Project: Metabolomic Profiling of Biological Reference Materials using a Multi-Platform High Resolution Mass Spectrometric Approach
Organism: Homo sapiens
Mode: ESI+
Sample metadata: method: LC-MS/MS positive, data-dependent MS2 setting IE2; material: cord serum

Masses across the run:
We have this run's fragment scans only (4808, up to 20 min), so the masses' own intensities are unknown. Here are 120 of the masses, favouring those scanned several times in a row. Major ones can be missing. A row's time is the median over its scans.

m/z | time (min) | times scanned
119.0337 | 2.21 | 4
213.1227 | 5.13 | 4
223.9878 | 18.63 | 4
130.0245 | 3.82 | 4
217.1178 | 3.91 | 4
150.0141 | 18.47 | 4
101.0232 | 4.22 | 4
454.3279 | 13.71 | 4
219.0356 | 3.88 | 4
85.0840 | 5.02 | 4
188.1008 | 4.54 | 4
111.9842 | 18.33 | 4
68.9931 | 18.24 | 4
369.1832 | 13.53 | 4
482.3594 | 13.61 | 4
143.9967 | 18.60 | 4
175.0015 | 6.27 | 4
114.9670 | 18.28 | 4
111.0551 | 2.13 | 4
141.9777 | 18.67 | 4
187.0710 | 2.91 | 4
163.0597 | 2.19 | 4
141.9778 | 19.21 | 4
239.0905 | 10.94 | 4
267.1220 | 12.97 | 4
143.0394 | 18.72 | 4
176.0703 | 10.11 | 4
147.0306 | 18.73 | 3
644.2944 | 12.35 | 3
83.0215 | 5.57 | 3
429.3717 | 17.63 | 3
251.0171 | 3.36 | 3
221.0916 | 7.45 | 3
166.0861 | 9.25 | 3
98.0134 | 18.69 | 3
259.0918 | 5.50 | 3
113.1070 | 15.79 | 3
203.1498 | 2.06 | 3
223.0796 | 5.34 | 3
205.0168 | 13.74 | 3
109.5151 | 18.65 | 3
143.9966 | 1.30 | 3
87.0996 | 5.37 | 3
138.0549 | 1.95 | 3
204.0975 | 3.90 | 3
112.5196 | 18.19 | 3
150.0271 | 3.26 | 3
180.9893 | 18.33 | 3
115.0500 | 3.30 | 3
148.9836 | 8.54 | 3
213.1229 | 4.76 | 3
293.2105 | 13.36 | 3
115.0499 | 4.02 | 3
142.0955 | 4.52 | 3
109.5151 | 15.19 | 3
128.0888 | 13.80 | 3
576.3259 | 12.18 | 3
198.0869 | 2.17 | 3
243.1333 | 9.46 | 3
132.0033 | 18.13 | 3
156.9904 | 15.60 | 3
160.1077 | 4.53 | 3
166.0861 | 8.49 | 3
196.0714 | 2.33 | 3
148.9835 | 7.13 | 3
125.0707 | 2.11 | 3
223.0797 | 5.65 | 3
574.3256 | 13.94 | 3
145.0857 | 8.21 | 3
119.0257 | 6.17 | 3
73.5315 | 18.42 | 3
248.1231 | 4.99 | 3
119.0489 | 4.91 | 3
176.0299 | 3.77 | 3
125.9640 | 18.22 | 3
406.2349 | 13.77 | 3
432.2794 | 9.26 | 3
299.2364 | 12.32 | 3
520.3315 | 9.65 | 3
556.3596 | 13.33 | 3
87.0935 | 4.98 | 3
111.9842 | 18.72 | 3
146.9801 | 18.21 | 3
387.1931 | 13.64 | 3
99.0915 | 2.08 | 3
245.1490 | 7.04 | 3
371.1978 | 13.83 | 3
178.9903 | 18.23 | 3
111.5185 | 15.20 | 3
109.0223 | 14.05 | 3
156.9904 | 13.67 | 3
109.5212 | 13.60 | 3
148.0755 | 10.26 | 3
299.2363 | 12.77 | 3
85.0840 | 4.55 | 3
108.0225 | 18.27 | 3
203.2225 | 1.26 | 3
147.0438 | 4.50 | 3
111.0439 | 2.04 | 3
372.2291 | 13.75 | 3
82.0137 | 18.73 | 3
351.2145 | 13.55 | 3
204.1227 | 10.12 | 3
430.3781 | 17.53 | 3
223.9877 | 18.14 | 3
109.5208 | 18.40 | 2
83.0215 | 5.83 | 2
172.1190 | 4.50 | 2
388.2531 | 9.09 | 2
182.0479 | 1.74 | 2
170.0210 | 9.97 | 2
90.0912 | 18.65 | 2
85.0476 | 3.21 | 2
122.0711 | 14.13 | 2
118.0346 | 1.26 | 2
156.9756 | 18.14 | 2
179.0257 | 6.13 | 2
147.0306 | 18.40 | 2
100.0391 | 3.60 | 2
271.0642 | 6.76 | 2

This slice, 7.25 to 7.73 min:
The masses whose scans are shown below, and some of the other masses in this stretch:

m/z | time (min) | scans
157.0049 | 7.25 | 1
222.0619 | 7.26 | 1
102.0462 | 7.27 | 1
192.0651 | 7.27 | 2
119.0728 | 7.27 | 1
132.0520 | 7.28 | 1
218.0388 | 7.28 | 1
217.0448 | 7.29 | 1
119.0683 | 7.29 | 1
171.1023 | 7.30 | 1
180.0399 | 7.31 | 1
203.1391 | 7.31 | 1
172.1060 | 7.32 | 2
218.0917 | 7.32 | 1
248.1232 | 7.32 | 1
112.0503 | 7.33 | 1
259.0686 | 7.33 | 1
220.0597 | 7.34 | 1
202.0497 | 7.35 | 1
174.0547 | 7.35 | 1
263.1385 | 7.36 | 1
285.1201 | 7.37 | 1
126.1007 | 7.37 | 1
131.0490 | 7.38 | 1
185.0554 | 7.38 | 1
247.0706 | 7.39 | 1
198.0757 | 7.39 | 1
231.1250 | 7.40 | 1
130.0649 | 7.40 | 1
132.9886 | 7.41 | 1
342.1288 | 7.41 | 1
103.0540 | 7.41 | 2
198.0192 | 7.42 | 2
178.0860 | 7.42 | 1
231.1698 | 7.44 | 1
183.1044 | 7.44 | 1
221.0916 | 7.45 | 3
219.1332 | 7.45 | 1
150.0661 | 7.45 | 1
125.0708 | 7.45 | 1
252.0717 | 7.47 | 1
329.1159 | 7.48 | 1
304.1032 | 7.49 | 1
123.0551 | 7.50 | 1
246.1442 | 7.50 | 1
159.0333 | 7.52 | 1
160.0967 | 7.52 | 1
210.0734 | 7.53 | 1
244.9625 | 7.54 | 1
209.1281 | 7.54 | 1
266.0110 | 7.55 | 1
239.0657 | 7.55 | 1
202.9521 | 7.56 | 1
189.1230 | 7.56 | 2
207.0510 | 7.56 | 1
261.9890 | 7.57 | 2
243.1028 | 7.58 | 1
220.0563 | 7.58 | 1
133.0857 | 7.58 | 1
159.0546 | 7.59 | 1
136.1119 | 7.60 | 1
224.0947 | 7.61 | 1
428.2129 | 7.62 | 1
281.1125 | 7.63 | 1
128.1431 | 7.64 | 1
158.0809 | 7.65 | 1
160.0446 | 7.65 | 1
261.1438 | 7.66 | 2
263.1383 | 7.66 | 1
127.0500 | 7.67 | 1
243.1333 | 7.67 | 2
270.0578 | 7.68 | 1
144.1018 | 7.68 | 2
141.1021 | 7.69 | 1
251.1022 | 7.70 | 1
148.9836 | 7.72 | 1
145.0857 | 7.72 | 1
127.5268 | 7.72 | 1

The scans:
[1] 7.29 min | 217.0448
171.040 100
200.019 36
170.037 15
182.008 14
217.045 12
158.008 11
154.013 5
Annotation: Ion formula C9H11ClNO3+; adduct and structure open. What was isolated is the M+1 isotope of that ion.

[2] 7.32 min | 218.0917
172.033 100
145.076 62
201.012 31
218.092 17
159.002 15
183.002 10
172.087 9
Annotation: Small ions: 172.087 C10H10N3+, 145.076 C9H9N2+. No confident formula. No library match.

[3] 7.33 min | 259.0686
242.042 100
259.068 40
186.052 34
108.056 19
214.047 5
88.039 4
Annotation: C11H12N2NaO4+; most likely C11H12N2O4 as [M+Na]+. No structure assigned.
Structure candidates for C11H12N2O4 [M+Na]+, most likely first: 2-amino-3-(5,6-dihydroxy-1H-indol-3-yl)propanoic acid, NC(Cc1c[nH]c2cc(O)c(O)cc12)C(=O)O: 5%; 2-amino-3-(4,5-dihydroxy-1H-indol-3-yl)propanoic acid, NC(Cc1c[nH]c2ccc(O)c(O)c12)C(=O)O: 4%; 2-amino-3-(6,7-dihydroxy-1H-indol-3-yl)propanoic acid, NC(Cc1c[nH]c2c(O)c(O)ccc12)C(=O)O: 4%; other: 87%
Peak assignments: 259.068 C11H12N2NaO4+ (precursor); 242.042 C11H9NNaO4+ loss of NH3; 214.047 C10H9NNaO3+ loss of CH3NO; 186.052 C9H9NNaO2+ loss of C2H3NO2; 88.039 C3H6NO2+ loss of C8H6NNaO2

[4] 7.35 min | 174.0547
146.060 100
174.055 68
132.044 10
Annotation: Ion formula C10H8NO2+; adduct and structure open.
Peak assignments: 174.055 C10H8NO2+ (precursor); 146.060 C9H8NO+ loss of CO; 132.044 C8H6NO+ loss of C2H2O

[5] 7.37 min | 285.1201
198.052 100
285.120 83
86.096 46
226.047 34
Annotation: Ion formula C14H18N2NaO3+; adduct and structure open. This ion alone may not settle the call.
Peak assignments: 285.120 C14H18N2NaO3+ (precursor); 226.047 C11H9NNaO3+ loss of C3H9N; 198.052 C10H9NNaO2+ loss of C4H9NO; 86.096 C5H12N+ loss of C9H6NNaO3

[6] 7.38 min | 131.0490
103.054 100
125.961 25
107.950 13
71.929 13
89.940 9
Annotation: Ion formula C9H7O+; adduct and structure open.
Peak assignments: 103.054 C8H7+ loss of CO

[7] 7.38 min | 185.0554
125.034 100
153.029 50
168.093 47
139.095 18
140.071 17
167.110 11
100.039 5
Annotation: C7H9N2O4+; most likely C7H8N2O4 as [M+H]+. No structure assigned.
Structure candidates for C7H8N2O4 [M+H]+, most likely first: COC(=O)N1N=CC2C=CC1OO2: 16%; methyl 2-(4-hydroxy-6-oxo-1H-pyrimidin-5-yl)acetate, COC(=O)Cc1c(O)nc[nH]c1=O: 4%; other: 80%
Peak assignments: 153.029 C6H5N2O3+ loss of CH4O; 125.034 C5H5N2O2+ loss of C2H4O2; 100.039 C4H6NO2+ loss of C3H3NO2

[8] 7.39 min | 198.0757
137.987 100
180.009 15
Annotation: Tentative composition C9H12NO4+. Some main peaks are unassigned, so the spectrum may be mixed.

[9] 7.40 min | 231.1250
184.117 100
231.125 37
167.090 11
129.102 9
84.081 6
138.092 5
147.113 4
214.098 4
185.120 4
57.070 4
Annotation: Small ions: 129.102 C6H13N2O+, 84.081 C5H10N+. No confident formula. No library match.

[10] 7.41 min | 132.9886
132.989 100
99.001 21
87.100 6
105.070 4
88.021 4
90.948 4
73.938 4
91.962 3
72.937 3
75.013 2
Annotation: C3H5N2S2+; most likely C3H4N2S2 as [M+H]+. No structure assigned.

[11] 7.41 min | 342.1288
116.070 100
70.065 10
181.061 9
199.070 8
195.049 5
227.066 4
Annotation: C14H20N3O7+; most likely C14H19N3O7 as [M+H]+. No structure assigned.
Structure candidates, most likely first: O=C(O)CC(NC(=O)C1CCC(=O)N1)C(=O)N1CCCC1C(=O)O as [M+H]+ (in silico): 21%; Glu-Asp-Pro, NC(CCC(=O)O)C(=O)NC(CC(=O)O)C(=O)N1CCCC1C(=O)O as [M+H-H2O]+: 3%; other: 76%
Peak assignments: 227.066 C9H11N2O5+ loss of C5H9NO2; 199.070 C8H11N2O4+ loss of C6H9NO3; 195.049 C6H11O7+ loss of C8H9N3; 181.061 C8H9N2O3+ loss of C6H11NO4; 116.070 C5H10NO2+; 70.065 C4H8N+

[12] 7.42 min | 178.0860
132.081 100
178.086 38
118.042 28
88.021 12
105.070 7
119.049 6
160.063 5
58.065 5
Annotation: Ion formula C10H12NO2+; adduct and structure open.
Peak assignments: 178.086 C10H12NO2+ (precursor); 132.081 C9H10N+ loss of CH2O2; 119.049 C8H7O+ loss of C2H5NO; 118.042 C8H6O+•; 105.070 C8H9+ loss of C2H3NO2; 58.065 C3H8N+ loss of C7H4O2

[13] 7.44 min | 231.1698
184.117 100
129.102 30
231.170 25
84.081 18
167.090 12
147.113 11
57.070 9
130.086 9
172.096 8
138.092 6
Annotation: C11H23N2O3+; most likely C11H22N2O3 as [M+H]+. No structure assigned.

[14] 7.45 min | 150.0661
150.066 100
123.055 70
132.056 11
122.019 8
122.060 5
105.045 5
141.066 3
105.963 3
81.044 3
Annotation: C7H8N3O+; most likely C7H7N3O as [M+H]+. No structure assigned.
Peak assignments: 150.066 C7H8N3O+ (precursor); 132.056 C7H6N3+ loss of H2O; 123.055 C6H7N2O+ loss of HCN; 105.045 C6H5N2+ loss of CH3NO; 81.044 C4H5N2+ loss of C3H3NO

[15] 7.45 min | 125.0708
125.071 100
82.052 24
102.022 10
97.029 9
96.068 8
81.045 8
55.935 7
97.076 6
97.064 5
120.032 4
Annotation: Ion formula C6H9N2O+; adduct and structure open.
Peak assignments: 125.071 C6H9N2O+ (precursor); 97.076 C5H9N2+ loss of CO; 81.045 C4H5N2+ loss of C2H4O

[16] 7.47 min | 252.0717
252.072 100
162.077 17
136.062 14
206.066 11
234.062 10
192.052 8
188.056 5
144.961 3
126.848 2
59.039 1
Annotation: Tentatively 2-(9H-purin-6-ylamino)butanedioic acid, O=C(O)CC(Nc1ncnc2[nH]cnc12)C(=O)O (C9H9N5O4, [M+H]+). Class: Carboxylic acids and derivatives.
Structure candidates for C9H9N5O4 [M+H]+, most likely first: 2-(9H-purin-6-ylamino)butanedioic acid, O=C(O)CC(Nc1ncnc2[nH]cnc12)C(=O)O: 52%; other: 48%
Peak assignments: 252.072 C9H10N5O4+ (precursor); 234.062 C9H8N5O3+ loss of H2O; 206.066 C8H8N5O2+ loss of CH2O2; 192.052 C7H6N5O2+ loss of C2H4O2; 188.056 C8H6N5O+ loss of CH2O2 + H2O; 162.077 C7H8N5+ loss of C2H2O4; 136.062 C5H6N5+ loss of C4H4O4

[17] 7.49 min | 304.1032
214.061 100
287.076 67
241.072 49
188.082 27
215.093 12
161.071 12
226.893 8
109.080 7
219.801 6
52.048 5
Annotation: Tentative composition C13H14N5O4+.
Peak assignments: 287.076 C13H11N4O4+ loss of NH3; 241.072 C12H9N4O2+ loss of CH5NO2; 215.093 C11H11N4O+ loss of C2H3NO3; 214.061 C11H8N3O2+ loss of C2H6N2O2; 188.082 C10H10N3O+ loss of C3H4N2O3; 161.071 C9H9N2O+ loss of C4H5N3O3

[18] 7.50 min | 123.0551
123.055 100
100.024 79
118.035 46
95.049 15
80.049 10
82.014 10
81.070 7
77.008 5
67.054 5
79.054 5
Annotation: Tentative composition C6H7N2O+.

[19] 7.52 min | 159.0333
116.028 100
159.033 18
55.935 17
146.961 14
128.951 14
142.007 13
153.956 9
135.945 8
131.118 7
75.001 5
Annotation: Tentatively (5-methyl-1,3,4-thiadiazol-2-yl)urea, Cc1nnc(NC(N)=O)s1 (C4H6N4OS, [M+H]+). Class: Azoles.
Structure candidates for C4H6N4OS [M+H]+, most likely first: (5-methyl-1,3,4-thiadiazol-2-yl)urea, Cc1nnc(NC(N)=O)s1: 52%; other: 48%
Peak assignments: 159.033 C4H7N4OS+ (precursor); 142.007 C4H4N3OS+ loss of NH3; 116.028 C3H6N3S+ loss of HNCO

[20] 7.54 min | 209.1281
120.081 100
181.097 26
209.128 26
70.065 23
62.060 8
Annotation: Ion formula C11H17N2O2+; adduct and structure open.
Peak assignments: 209.128 C11H17N2O2+ (precursor); 181.097 C9H13N2O2+ loss of C2H4; 120.081 C8H10N+ loss of C3H7NO2; 70.065 C4H8N+ loss of C7H9NO2; 62.060 C2H8NO+ loss of C9H9NO

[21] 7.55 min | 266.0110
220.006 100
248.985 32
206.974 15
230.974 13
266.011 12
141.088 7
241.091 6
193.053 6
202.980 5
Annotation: Formula only (level 4): C11H7NO5S, [M+H]+.
Peak assignments: 266.011 C11H8NO5S+ (precursor); 220.006 C10H6NO3S+ loss of CH2O2

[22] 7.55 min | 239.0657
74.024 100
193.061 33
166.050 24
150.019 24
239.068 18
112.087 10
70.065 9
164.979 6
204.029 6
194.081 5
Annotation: C10H11N2O5+; most likely C10H10N2O5 as [M+H]+. No structure assigned. Class: Organooxygen compounds.
Structure candidates for C10H10N2O5 [M+H]+, most likely first: 2-amino-4-(2-nitrophenyl)-4-oxobutanoic acid, NC(CC(=O)c1ccccc1[N+](=O)[O-])C(=O)O: 41%; 2-amino-4-(3-nitrophenyl)-4-oxobutanoic acid, NC(CC(=O)c1cccc([N+](=O)[O-])c1)C(=O)O: 19%; other: 40%
Peak assignments: 239.068 C10H11N2O5+ (precursor); 204.029 C10H6NO4+ loss of H2O + NH3; 193.061 C9H9N2O3+ loss of CH2O2; 166.050 C8H8NO3+ loss of C2H3NO2; 150.019 C7H4NO3+ loss of C3H7NO2; 74.024 C2H4NO2+ loss of C8H7NO3; 70.065 C4H8N+ loss of C6H3NO5

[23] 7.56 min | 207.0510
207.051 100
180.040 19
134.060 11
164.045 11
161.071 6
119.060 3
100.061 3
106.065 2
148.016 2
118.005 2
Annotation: Tentative composition C8H7N4O3+.
Peak assignments: 207.051 C8H7N4O3+ (precursor); 180.040 C7H6N3O3+ loss of HCN; 164.045 C7H6N3O2+ loss of HNCO; 119.060 C7H7N2+ loss of CN2O3

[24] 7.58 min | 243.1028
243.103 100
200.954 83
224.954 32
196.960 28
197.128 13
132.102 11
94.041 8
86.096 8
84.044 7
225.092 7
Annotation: Small ions: 132.102 C6H14NO2+, 86.096 C5H12N+. No confident formula. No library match.

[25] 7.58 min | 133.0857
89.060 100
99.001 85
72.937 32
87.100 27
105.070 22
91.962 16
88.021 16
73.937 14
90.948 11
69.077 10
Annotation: C6H13O3+; most likely C6H12O3 as [M+H]+. No structure assigned.

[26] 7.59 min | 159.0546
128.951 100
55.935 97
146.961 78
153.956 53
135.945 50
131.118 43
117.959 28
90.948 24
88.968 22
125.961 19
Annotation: Reads as inorganic or metal-containing ion.

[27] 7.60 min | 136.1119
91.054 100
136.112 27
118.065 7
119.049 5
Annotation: Ion formula C9H14N+; adduct and structure open. Class: Benzene and substituted derivatives.
Peak assignments: 136.112 C9H14N+ (precursor); 91.054 C7H7+ loss of C2H7N

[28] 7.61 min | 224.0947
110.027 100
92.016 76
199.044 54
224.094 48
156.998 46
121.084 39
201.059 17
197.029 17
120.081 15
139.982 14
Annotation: Small ions: 120.081 C8H10N+. No confident formula. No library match.

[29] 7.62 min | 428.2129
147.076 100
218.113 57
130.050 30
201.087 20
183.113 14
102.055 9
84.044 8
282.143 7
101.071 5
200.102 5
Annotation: C18H30N5O7+; most likely C18H29N5O7 as [M+H]+. No structure assigned. Class: Polypeptides.
Structure candidates for C18H29N5O7 [M+H]+, most likely first: CC(NC(=O)C(NC(=O)C1CCC(=O)N1)C(C)C)C(=O)NC(CCC(N)=O)C(=O)O (in silico): 14%; other: 86%
Peak assignments: 282.143 C13H20N3O4+ loss of C5H10N2O3; 218.113 C8H16N3O4+; 201.087 C8H13N2O4+; 200.102 C8H14N3O3+; 183.113 C9H15N2O2+; 147.076 C5H11N2O3+; 130.050 C5H8NO3+; 102.055 C4H8NO2+; 101.071 C4H9N2O+; 84.044 C4H6NO+

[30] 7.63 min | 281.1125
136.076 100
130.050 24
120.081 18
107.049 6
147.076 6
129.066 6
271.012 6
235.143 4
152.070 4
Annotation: C13H17N2O5+; most likely C13H16N2O5 as [M+H]+. No structure assigned. Class: Carboxylic acids and derivatives.
Peak assignments: 152.070 C8H10NO2+ loss of C5H7NO3; 147.076 C5H11N2O3+ loss of C8H6O2; 136.076 C8H10NO+ loss of C5H7NO4; 130.050 C5H8NO3+ loss of C8H9NO2; 129.066 C5H9N2O2+ loss of C8H8O3; 120.081 C8H10N+ loss of C5H7NO5; 107.049 C7H7O+ loss of C6H10N2O4

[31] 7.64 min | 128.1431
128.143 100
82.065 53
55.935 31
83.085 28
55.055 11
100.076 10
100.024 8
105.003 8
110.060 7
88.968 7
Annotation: Ion formula C8H18N+; adduct and structure open.

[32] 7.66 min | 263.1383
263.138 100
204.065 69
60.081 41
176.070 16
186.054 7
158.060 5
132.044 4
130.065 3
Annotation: Ion formula C14H19N2O3+; adduct and structure open.
Peak assignments: 263.138 C14H19N2O3+ (precursor); 204.065 C11H10NO3+ loss of C3H9N; 186.054 C11H8NO2+; 176.070 C10H10NO2+ loss of C4H9NO; 158.060 C10H8NO+ loss of C4H11NO2; 132.044 C8H6NO+ loss of C6H13NO2; 130.065 C9H8N+ loss of C5H11NO3; 60.081 C3H10N+

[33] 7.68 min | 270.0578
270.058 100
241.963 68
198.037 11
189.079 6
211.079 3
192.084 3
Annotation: Tentative composition C9H13NNaO7+. This ion alone may not settle the call.

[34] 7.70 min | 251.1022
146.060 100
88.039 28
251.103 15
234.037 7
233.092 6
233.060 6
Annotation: C12H15N2O4+; most likely C12H14N2O4 as [M+H]+. No structure assigned.
Structure candidates for C12H14N2O4 [M+H]+, most likely first: COC(=O)C(N)CC1(O)C(=O)Nc2ccccc21 (in silico): 10%; other: 90%
Peak assignments: 251.103 C12H15N2O4+ (precursor); 233.092 C12H13N2O3+ loss of H2O; 146.060 C9H8NO+ loss of C3H7NO3; 88.039 C3H6NO2+ loss of C9H9NO2

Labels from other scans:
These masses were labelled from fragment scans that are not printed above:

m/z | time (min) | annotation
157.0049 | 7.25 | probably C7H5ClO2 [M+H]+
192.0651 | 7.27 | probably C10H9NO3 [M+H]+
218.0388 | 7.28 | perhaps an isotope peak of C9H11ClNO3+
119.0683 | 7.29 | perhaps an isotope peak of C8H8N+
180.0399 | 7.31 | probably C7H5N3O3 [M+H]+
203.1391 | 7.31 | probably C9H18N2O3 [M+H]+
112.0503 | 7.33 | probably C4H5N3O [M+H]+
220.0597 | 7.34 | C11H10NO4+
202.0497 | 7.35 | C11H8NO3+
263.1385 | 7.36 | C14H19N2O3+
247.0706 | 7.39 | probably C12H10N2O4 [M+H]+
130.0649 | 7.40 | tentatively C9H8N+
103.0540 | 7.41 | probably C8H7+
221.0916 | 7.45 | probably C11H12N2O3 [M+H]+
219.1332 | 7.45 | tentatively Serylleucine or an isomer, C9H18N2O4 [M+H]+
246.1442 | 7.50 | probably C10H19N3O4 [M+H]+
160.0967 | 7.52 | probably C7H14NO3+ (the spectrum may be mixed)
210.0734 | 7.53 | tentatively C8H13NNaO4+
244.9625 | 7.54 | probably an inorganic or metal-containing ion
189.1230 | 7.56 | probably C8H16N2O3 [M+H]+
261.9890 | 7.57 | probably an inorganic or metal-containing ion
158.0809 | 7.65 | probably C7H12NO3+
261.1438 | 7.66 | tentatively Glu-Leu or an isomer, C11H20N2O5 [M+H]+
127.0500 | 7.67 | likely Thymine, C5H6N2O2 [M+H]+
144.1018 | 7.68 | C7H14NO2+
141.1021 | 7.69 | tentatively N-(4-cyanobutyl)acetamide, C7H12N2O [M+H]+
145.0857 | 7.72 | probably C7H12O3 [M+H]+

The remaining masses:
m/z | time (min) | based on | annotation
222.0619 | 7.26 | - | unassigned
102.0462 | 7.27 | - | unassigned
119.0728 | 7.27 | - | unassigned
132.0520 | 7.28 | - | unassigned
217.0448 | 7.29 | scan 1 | perhaps an isotope peak of C9H11ClNO3+
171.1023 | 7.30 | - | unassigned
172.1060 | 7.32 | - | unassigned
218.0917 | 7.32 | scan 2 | unassigned
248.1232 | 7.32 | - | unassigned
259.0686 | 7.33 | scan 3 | probably C11H12N2O4 [M+Na]+
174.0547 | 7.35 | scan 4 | C10H8NO2+
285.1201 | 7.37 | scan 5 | probably C14H18N2NaO3+
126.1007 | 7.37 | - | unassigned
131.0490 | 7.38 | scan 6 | C9H7O+
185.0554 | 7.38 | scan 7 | probably C7H8N2O4 [M+H]+
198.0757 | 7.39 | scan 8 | tentatively C9H12NO4+ (the spectrum may be mixed)
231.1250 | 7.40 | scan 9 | unassigned
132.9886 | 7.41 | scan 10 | probably C3H4N2S2 [M+H]+
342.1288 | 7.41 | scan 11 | probably C14H19N3O7 [M+H]+
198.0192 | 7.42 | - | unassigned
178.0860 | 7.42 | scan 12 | C10H12NO2+
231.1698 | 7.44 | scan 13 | probably C11H22N2O3 [M+H]+
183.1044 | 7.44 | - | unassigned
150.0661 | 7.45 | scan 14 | probably C7H7N3O [M+H]+
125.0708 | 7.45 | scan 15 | C6H9N2O+
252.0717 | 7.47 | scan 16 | tentatively 2-(9H-purin-6-ylamino)butanedioic acid, C9H9N5O4 [M+H]+
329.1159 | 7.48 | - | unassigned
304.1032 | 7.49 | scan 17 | tentatively C13H14N5O4+
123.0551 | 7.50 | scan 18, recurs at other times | tentatively C6H7N2O+ (perhaps background, or a peak's tail)
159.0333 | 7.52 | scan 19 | tentatively (5-methyl-1,3,4-thiadiazol-2-yl)urea, C4H6N4OS [M+H]+
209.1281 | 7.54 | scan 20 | C11H17N2O2+
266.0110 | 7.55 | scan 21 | probably C11H7NO5S [M+H]+
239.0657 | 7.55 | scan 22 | probably C10H10N2O5 [M+H]+
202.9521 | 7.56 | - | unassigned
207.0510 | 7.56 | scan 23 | tentatively C8H7N4O3+
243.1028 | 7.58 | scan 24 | unassigned
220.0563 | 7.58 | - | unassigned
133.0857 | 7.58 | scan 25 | probably C6H12O3 [M+H]+
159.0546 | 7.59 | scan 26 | probably an inorganic or metal-containing ion
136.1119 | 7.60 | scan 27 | C9H14N+
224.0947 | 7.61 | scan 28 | unassigned
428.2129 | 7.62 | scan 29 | probably C18H29N5O7 [M+H]+
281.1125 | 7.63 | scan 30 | probably C13H16N2O5 [M+H]+
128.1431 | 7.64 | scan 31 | probably C8H18N+
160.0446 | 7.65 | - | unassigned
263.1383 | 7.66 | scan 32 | C14H19N2O3+
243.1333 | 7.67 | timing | probably [M+H-H2O]+ of the molecule that gives 261.1438 (tentatively Glu-Leu or an isomer)
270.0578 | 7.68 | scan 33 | tentatively C9H13NNaO7+
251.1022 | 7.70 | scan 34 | probably C12H14N2O4 [M+H]+
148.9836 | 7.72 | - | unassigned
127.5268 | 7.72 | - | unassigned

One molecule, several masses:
- At 7.66 min, 2 masses probably come from one molecule, tentatively Glu-Leu or an isomer (C11H20N2O5): 261.1438 [M+H]+ and 243.1333 [M+H-H2O]+.